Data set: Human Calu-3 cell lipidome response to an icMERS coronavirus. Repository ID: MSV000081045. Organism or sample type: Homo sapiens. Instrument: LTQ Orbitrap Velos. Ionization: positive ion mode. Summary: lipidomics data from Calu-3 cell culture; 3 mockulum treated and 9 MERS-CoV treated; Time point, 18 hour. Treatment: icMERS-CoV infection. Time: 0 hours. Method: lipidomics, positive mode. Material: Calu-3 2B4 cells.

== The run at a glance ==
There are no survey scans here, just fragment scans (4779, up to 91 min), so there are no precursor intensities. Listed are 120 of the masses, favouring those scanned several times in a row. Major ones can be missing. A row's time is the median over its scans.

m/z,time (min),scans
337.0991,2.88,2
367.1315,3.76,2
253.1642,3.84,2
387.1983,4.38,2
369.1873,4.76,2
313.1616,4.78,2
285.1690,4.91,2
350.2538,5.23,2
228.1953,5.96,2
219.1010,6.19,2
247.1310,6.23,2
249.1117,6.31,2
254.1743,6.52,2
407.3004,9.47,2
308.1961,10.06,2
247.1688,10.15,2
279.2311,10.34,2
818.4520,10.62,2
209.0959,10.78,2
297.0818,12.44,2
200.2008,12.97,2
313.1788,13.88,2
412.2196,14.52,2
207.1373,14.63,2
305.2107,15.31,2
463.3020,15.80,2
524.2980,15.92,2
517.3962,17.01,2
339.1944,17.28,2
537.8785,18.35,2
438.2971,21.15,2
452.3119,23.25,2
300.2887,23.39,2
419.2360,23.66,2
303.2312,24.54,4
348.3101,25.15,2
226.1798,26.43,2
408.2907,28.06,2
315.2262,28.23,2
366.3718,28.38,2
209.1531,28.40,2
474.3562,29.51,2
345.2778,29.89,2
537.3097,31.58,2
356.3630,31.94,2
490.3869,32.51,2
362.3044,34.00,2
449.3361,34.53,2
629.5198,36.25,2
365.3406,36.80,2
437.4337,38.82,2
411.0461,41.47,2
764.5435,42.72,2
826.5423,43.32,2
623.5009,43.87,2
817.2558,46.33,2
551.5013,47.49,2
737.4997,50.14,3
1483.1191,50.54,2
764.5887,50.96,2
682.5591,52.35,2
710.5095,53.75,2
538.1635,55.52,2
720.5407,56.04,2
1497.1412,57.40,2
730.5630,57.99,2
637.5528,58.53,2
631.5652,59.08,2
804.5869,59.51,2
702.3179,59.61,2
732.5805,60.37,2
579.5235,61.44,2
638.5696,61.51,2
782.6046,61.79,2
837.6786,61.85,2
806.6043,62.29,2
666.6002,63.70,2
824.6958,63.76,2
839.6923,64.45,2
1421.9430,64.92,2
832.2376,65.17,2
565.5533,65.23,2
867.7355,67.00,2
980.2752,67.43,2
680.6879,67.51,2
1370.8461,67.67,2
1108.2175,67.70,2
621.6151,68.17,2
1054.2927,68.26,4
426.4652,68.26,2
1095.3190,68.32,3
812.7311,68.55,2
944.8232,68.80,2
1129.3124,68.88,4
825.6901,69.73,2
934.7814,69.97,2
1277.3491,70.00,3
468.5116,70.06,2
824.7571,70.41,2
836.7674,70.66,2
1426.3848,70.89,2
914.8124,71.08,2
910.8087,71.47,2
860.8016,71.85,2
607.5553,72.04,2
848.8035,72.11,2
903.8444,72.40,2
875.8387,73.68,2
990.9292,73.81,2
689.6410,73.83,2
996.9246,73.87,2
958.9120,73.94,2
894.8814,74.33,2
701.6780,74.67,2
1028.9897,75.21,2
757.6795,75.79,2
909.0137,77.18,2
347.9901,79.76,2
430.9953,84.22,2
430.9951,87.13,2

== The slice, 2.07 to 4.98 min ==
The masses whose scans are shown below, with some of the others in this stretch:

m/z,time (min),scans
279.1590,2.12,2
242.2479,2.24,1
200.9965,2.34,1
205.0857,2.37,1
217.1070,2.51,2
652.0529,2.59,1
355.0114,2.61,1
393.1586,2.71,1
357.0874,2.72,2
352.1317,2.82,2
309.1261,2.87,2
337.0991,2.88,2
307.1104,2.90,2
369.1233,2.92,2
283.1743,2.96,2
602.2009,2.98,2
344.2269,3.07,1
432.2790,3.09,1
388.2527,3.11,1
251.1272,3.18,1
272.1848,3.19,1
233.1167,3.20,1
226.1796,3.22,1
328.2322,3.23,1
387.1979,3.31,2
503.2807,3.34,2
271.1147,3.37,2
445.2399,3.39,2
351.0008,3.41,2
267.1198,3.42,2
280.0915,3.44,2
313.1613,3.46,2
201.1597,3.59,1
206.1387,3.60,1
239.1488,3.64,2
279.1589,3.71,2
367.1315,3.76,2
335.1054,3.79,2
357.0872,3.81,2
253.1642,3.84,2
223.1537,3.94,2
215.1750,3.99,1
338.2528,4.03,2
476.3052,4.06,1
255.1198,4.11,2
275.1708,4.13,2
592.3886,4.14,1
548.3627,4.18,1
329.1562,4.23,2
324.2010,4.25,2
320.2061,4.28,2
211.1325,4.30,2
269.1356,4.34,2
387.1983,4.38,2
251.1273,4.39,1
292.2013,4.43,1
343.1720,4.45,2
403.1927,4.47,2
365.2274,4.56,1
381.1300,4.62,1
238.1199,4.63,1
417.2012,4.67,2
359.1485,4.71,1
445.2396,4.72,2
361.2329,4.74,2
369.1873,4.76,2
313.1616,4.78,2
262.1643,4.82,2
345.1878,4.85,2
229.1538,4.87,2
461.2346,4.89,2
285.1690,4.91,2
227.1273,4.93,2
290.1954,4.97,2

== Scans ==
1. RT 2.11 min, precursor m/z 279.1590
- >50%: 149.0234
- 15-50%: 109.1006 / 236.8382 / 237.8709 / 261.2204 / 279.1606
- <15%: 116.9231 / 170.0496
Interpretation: Tentative composition C16H23O4+. Class: Benzene and substituted derivatives.
Annotated peaks: 109.1006 C8H13+; 149.0234 C8H5O3+; 279.1606 precursor
Ranked candidates for C16H22O4 [M+H]+: Dibutyl phthalate, CCCCOC(=O)c1ccccc1C(=O)OCCCC: 30%; not listed: 70%

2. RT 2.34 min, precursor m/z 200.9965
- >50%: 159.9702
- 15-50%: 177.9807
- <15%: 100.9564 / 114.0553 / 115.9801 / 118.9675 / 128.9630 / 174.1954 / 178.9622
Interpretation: Likely inorganic or metal-containing ion.

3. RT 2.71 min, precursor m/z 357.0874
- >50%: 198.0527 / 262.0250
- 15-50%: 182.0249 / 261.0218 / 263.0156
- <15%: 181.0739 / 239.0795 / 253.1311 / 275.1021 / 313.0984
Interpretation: Ion formula C16H18N2NaO4S+; adduct and structure open. Class: Peptidomimetics.
Annotated peaks: 181.0739 C10H10N2Na+; 182.0249 C6H9NNaO2S+; 198.0527 C10H9NNaO2+; 239.0795 C12H12N2NaO2+; 253.1311 C14H18N2NaO+; 261.0218 C13H9O4S+ loss of C3H9N2Na; 275.1021 C14H15N2O4+ loss of C2H3NaS; 313.0984 C15H18N2NaO2S+ loss of CO2

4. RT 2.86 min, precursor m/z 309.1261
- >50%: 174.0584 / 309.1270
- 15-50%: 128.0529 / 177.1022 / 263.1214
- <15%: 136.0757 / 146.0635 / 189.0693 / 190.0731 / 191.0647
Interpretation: Likely benzylpenilloic acid, CC1(C)SC(CNC(=O)Cc2ccccc2)NC1C(=O)O (C15H20N2O3S, [M+H]+). Class: Carboxylic acids and derivatives.
Annotated peaks: 128.0529 C6H10NS+; 136.0757 C8H10NO+; 146.0635 C6H12NOS+; 174.0584 C7H12NO2S+; 177.1022 C10H13N2O+; 191.0647 C10H11N2S+; 263.1214 C14H19N2OS+ loss of CH2O2; 309.1270 precursor
Ranked candidates for C15H20N2O3S [M+H]+: benzylpenilloic acid, CC1(C)SC(CNC(=O)Cc2ccccc2)NC1C(=O)O: 78%; not listed: 22%

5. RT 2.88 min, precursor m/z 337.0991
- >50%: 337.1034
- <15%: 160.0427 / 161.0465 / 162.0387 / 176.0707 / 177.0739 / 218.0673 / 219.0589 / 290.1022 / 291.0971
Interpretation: Formula candidates: C16H18FN2O3S+ 0.35.

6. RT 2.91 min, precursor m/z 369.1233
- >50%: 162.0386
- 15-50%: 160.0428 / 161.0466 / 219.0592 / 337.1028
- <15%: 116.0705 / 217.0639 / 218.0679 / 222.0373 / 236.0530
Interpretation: Low-mass fragments fit 116.0705 C5H10NO2+.

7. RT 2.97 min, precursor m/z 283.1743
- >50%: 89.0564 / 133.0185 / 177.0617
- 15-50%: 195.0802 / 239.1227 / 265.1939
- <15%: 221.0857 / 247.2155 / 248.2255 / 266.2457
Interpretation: Ion formula C12H27O7+; adduct and structure open. This scan alone may not settle the call. Some main peaks are unassigned, so the spectrum may be mixed.

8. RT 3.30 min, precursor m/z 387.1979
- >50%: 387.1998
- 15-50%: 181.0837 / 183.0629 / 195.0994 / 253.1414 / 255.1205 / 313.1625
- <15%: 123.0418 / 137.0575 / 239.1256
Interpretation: C17H32NaO8+; most likely C17H32O8 as [M+Na]+. No structure assigned.
Annotated peaks: 123.0418 C5H8NaO2+; 137.0575 C6H10NaO2+; 181.0837 C8H14NaO3+; 183.0629 C7H12NaO4+; 195.0994 C9H16NaO3+; 239.1256 C11H20NaO4+; 253.1414 C12H22NaO4+; 255.1205 C11H20NaO5+; 313.1625 C14H26NaO6+ loss of C3H6O2; 387.1998 precursor

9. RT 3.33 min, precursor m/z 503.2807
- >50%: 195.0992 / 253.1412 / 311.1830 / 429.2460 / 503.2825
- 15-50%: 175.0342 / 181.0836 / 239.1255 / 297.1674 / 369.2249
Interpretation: Formula candidates: C23H44NaO10+ 0.13.

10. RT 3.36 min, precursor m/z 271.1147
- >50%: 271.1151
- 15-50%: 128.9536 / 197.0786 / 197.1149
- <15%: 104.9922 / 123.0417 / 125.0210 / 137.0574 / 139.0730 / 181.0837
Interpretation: Precursor loses C2H2O3 to 197.1149, C5H8O4 to 139.0730.

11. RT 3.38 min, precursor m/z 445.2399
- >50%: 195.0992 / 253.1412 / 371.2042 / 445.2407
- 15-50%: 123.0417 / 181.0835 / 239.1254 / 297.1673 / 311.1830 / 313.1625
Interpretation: Tentative composition C20H38NaO9+.
Annotated peaks: 123.0417 C5H8NaO2+; 181.0835 C8H14NaO3+; 195.0992 C9H16NaO3+; 239.1254 C11H20NaO4+; 253.1412 C12H22NaO4+; 297.1673 C14H26NaO5+; 311.1830 C15H28NaO5+; 313.1625 C14H26NaO6+; 371.2042 C17H32NaO7+ loss of C3H6O2; 445.2407 precursor

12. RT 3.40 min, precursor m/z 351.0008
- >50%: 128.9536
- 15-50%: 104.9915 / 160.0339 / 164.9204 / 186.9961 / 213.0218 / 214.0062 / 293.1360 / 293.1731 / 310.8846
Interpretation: Reads as salt cluster ion (C8H12O8Na5+). This scan alone may not settle the call.

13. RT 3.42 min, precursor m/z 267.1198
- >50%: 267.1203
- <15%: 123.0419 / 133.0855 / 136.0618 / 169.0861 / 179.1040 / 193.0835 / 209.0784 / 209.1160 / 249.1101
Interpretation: C12H20NaO5+; most likely C12H20O5 as [M+Na]+. No structure assigned.
Annotated peaks: 123.0419 C5H8NaO2+; 133.0855 C6H13O3+; 169.0861 C9H13O3+ loss of C3H7NaO2; 179.1040 C9H16NaO2+ loss of C3H4O3; 193.0835 C9H14NaO3+ loss of C3H6O2; 209.0784 C9H14NaO4+ loss of C3H6O; 249.1101 C12H18NaO4+ loss of H2O; 267.1203 precursor

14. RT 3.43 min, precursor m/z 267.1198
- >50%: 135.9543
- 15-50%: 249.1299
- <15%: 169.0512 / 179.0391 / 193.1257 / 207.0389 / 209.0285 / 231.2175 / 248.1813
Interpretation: Ion formula C12H20NaO5+; adduct and structure open. This scan alone may not settle the call. Some main peaks are unassigned, so the spectrum may be mixed.

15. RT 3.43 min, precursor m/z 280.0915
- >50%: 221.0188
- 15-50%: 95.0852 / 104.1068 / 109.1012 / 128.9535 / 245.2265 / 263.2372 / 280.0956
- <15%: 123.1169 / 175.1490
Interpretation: [M+Na]+ of C8H20NO6P; best candidate, uncertain: Glycero-3-phosphocholine, C[N+](C)(C)CCOP(=O)([O-])OCC(O)CO. Class: Glycerophospholipids. This scan alone may not settle the call.
Annotated peaks: 95.0852 C7H11+; 104.1068 C5H14NO+; 109.1012 C8H13+; 221.0188 C5H11NaO6P+ loss of C3H9N
Ranked candidates for C8H20NO6P [M+Na]+: Glycero-3-phosphocholine, C[N+](C)(C)CCOP(=O)([O-])OCC(O)CO: 59%; beta-glycerylphosphocholine, C[N+](C)(C)CCOP(=O)([O-])OC(CO)CO: 16%; not listed: 25%

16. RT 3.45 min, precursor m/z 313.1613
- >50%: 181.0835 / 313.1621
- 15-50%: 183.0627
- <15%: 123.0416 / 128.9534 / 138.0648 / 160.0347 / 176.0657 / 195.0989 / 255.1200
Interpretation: C14H26NaO6+; most likely C14H26O6 as [M+Na]+. No structure assigned.
Annotated peaks: 123.0416 C5H8NaO2+; 181.0835 C8H14NaO3+; 183.0627 C7H12NaO4+; 195.0989 C9H16NaO3+; 255.1200 C11H20NaO5+ loss of C3H6O; 313.1621 precursor

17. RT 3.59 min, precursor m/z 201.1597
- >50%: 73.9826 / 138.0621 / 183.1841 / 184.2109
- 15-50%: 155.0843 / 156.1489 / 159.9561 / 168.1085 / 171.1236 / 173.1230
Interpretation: Low-mass fragments fit 171.1236 C7H15N4O+, 156.1489 C8H18N3+.

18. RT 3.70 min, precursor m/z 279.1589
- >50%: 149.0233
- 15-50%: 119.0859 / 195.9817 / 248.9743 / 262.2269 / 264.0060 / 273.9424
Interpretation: C16H23O4+; most likely C16H22O4 as [M+H]+. No structure assigned. Class: Benzene and substituted derivatives.
Annotated peaks: 119.0859 C9H11+; 149.0233 C8H5O3+
Ranked candidates for C16H22O4 [M+H]+: Dibutyl phthalate, CCCCOC(=O)c1ccccc1C(=O)OCCCC: 30%; not listed: 70%

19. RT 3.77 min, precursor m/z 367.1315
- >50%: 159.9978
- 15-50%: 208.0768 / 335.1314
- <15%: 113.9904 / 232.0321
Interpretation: [M+H]+ of C17H22N2O5S; best candidate, uncertain: COC(=O)C(NC(=O)Cc1ccccc1)C1NC(C(=O)O)C(C)(C)S1. This scan alone may not settle the call.
Ranked candidates for C17H22N2O5S [M+H]+: COC(=O)C(NC(=O)Cc1ccccc1)C1NC(C(=O)O)C(C)(C)S1: 67%; not listed: 33%

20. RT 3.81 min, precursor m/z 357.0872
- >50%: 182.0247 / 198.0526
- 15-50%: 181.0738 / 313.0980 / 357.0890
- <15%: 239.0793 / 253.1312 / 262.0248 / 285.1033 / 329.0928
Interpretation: Likely Penicillin G, CC1(C)SC2C(NC(=O)Cc3ccccc3)C(=O)N2C1C(=O)O or a close isomer (C16H18N2O4S, [M+Na]+). Class: Peptidomimetics.
Annotated peaks: 181.0738 C10H10N2Na+; 182.0247 C6H9NNaO2S+; 198.0526 C10H9NNaO2+; 239.0793 C12H12N2NaO2+; 253.1312 C14H18N2NaO+; 285.1033 C14H18N2NaOS+ loss of C2O3; 313.0980 C15H18N2NaO2S+ loss of CO2; 357.0890 precursor

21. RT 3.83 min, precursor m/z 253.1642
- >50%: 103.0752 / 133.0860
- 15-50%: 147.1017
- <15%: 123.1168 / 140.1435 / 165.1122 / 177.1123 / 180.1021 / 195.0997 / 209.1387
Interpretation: [M+H]+ of C11H24O6; best candidate, uncertain: 2,5,8,11,14-Pentaoxahexadecan-16-ol, COCCOCCOCCOCCOCCO. Class: Organooxygen compounds.
Annotated peaks: 103.0752 C5H11O2+; 123.1168 C9H15+; 133.0860 C6H13O3+; 147.1017 C7H15O3+; 177.1123 C8H17O4+ loss of C3H8O2; 209.1387 C9H21O5+ loss of C2H4O
Ranked candidates for C11H24O6 [M+H]+: 2,5,8,11,14-Pentaoxahexadecan-16-ol, COCCOCCOCCOCCOCCO: 61%; not listed: 39%

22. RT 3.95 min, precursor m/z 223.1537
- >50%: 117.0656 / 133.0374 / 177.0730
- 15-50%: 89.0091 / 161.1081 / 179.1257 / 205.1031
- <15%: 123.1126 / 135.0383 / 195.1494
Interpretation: Ion formula C10H23O5+; adduct and structure open. This scan alone may not settle the call. Some main peaks are unassigned, so the spectrum may be mixed.

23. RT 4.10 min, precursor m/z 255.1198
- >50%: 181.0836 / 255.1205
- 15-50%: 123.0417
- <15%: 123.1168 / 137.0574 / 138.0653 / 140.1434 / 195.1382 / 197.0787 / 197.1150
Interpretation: Tentative composition C11H20NaO5+.
Annotated peaks: 123.0417 C5H8NaO2+; 123.1168 C9H15+; 137.0574 C6H10NaO2+; 181.0836 C8H14NaO3+ loss of C3H6O2; 197.0787 C8H14NaO4+ loss of C3H6O; 197.1150 C9H18NaO3+ loss of C2H2O2; 255.1205 precursor

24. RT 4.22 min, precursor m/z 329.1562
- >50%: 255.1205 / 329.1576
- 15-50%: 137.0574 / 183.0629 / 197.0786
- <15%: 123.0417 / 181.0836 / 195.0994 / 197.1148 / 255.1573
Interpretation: Precursor loses C2H2O3 to 255.1573, C5H8O4 to 197.1148. Formula candidates: C14H26NaO7+ 0.15.

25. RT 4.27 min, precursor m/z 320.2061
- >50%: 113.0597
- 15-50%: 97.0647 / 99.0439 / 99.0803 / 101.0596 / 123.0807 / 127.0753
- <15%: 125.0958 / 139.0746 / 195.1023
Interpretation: Formula candidates: C15H30NO6+ 0.73. Assuming C15H30NO6+: fragments: 139.0746 C8H11O2+, 127.0753 C7H11O2+, 125.0958 C8H13O+, 123.0807 C8H11O+, 113.0597 C6H9O2+, 101.0596 C5H9O2+, 99.0803 C6H11O+, 99.0439 C5H7O2+, 97.0647 C6H9O+.

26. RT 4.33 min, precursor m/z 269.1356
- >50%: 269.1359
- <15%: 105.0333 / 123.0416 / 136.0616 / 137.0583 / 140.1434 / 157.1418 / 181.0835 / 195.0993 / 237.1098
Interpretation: Precursor loses CH4O to 237.1098.

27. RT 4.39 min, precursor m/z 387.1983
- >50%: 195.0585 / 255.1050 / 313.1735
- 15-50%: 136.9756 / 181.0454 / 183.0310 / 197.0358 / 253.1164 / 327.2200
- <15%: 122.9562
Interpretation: Tentative composition C17H32NaO8+. This scan alone may not settle the call. Some main peaks are unassigned, so the spectrum may be mixed.

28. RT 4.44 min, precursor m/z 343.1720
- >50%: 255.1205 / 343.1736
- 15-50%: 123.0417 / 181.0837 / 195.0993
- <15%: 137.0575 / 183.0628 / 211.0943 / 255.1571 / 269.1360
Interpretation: Formula candidates: C15H28NaO7+ 0.11.

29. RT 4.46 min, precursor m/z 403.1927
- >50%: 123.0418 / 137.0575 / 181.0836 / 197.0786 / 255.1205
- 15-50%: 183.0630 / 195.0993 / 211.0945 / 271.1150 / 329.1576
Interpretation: C17H32NaO9+; most likely C17H32O9 as [M+Na]+. No structure assigned.
Annotated peaks: 123.0418 C5H8NaO2+; 137.0575 C6H10NaO2+; 181.0836 C8H14NaO3+; 183.0630 C7H12NaO4+; 195.0993 C9H16NaO3+; 197.0786 C8H14NaO4+; 211.0945 C9H16NaO4+; 255.1205 C11H20NaO5+; 271.1150 C11H20NaO6+; 329.1576 C14H26NaO7+ loss of C3H6O2

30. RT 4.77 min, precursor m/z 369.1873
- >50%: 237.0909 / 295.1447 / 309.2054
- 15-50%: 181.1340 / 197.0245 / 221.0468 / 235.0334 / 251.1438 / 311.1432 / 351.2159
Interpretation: Tentative composition C17H30NaO7+. This scan alone may not settle the call. Some main peaks are unassigned, so the spectrum may be mixed.

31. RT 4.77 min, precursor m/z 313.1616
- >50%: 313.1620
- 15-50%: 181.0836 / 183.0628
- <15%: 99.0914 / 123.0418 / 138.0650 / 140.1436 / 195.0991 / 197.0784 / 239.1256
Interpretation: C14H26NaO6+; most likely C14H26O6 as [M+Na]+. No structure assigned.
Annotated peaks: 123.0418 C5H8NaO2+; 181.0836 C8H14NaO3+; 183.0628 C7H12NaO4+; 195.0991 C9H16NaO3+; 197.0784 C8H14NaO4+; 239.1256 C11H20NaO4+ loss of C3H6O2; 313.1620 precursor

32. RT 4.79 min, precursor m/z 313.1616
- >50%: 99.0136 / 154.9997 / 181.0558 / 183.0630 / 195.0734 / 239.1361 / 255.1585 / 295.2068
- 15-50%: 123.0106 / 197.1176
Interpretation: Tentative composition C14H26NaO6+. This scan alone may not settle the call. Some main peaks are unassigned, so the spectrum may be mixed.

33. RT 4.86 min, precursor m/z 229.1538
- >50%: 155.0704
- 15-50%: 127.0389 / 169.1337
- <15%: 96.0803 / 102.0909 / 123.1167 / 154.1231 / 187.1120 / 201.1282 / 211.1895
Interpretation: Ion formula C11H21N2O3+; adduct and structure open. This scan alone may not settle the call.
Annotated peaks: 96.0803 C6H10N+; 102.0909 C5H12NO+; 123.1167 C9H15+; 127.0389 C6H7O3+; 154.1231 C9H16NO+ loss of C2H5NO2; 155.0704 C8H11O3+ loss of C3H10N2; 169.1337 C9H17N2O+ loss of C2H4O2

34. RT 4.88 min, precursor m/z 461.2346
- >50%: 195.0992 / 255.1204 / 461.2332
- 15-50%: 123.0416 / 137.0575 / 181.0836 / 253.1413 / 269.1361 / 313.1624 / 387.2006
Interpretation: Unknown.

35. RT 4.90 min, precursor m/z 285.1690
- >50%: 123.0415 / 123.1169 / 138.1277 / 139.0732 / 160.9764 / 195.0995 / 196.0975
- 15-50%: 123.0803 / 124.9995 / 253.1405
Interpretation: Ion formula C15H25O5+; adduct and structure open. This scan alone may not settle the call.

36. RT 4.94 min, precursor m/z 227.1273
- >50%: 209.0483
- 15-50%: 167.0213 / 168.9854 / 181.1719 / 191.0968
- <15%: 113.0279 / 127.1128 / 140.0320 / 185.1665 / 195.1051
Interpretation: Ion formula C12H19O4+; adduct and structure open. This scan alone may not settle the call. Some main peaks are unassigned, so the spectrum may be mixed.

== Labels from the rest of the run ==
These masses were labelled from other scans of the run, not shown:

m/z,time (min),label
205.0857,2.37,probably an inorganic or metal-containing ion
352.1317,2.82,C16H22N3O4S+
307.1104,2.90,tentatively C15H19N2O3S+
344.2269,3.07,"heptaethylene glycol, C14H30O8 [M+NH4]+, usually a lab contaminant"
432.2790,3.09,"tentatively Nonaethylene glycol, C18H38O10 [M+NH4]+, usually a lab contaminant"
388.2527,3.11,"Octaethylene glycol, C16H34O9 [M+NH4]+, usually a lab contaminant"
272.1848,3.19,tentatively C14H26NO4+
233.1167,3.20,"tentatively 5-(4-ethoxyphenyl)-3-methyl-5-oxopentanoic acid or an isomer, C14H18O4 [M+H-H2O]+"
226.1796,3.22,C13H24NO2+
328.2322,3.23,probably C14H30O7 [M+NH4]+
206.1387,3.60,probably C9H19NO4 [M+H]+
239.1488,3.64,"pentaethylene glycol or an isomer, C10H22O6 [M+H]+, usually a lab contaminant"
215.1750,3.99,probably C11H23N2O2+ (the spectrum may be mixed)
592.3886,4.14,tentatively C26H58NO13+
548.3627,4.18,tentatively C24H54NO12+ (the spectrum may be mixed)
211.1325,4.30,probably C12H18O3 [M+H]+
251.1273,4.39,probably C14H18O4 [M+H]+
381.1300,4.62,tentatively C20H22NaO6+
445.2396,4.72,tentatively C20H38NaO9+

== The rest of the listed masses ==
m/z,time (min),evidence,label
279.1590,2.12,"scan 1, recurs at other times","tentatively C16H23O4+ (perhaps background, or a peak's tail)"
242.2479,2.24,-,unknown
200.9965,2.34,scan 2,probably an inorganic or metal-containing ion
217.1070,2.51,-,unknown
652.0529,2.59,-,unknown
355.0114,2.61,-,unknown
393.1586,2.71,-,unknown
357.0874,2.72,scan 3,C16H18N2NaO4S+
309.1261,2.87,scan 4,"likely benzylpenilloic acid, C15H20N2O3S [M+H]+"
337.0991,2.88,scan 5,unknown
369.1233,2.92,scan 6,unknown
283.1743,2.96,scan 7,probably C12H27O7+ (the spectrum may be mixed)
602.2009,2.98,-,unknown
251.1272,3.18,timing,probably [M+H]+ of the molecule that gives 233.1167 (C14H18O4)
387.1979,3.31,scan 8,probably C17H32O8 [M+Na]+
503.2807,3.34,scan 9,unknown
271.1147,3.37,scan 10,unknown
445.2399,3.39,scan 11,tentatively C20H38NaO9+
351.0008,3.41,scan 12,probably a salt cluster ion
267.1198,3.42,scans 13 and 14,probably C12H20O5 [M+Na]+
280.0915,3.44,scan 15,"tentatively Glycero-3-phosphocholine, C8H20NO6P [M+Na]+"
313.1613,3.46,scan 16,probably C14H26O6 [M+Na]+
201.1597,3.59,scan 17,unknown
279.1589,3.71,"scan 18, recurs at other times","probably C16H22O4 [M+H]+ (perhaps background, or a peak's tail)"
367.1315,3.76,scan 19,"tentatively COC(=O)C(NC(=O)Cc1ccccc1)C1NC(C(=O)O)C(C)(C)S1, C17H22N2O5S [M+H]+"
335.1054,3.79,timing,probably [M+H]+ of the molecule that gives 357.0872 (likely Penicillin G or an isomer)
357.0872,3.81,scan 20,"likely Penicillin G or an isomer, C16H18N2O4S [M+Na]+"
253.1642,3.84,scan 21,"tentatively 2,5,8,11,14-Pentaoxahexadecan-16-ol, C11H24O6 [M+H]+, usually a lab contaminant"
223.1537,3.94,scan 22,probably C10H23O5+ (the spectrum may be mixed)
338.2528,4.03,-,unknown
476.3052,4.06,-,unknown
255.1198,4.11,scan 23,tentatively C11H20NaO5+
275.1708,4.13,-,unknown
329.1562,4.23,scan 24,unknown
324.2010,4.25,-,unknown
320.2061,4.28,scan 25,unknown
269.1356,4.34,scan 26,unknown
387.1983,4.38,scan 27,tentatively C17H32NaO8+ (the spectrum may be mixed)
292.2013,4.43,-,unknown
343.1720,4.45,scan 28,unknown
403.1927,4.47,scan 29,probably C17H32O9 [M+Na]+
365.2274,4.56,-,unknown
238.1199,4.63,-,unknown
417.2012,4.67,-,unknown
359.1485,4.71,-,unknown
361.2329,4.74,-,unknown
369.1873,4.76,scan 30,tentatively C17H30NaO7+ (the spectrum may be mixed)
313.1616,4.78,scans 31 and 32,probably C14H26O6 [M+Na]+
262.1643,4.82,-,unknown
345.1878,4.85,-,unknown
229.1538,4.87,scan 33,probably C11H21N2O3+
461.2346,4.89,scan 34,unknown
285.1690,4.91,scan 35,probably C15H25O5+
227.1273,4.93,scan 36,probably C12H19O4+ (the spectrum may be mixed)
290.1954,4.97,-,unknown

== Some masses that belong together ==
- At 3.20 min, 2 masses probably come from one molecule, tentatively 5-(4-ethoxyphenyl)-3-methyl-5-oxopentanoic acid or an isomer (C14H18O4): 233.1167 [M+H-H2O]+ and 251.1272 [M+H]+.
- At 3.81 min, 2 masses probably come from one molecule, likely Penicillin G or an isomer (C16H18N2O4S): 357.0872 [M+Na]+ and 335.1054 [M+H]+.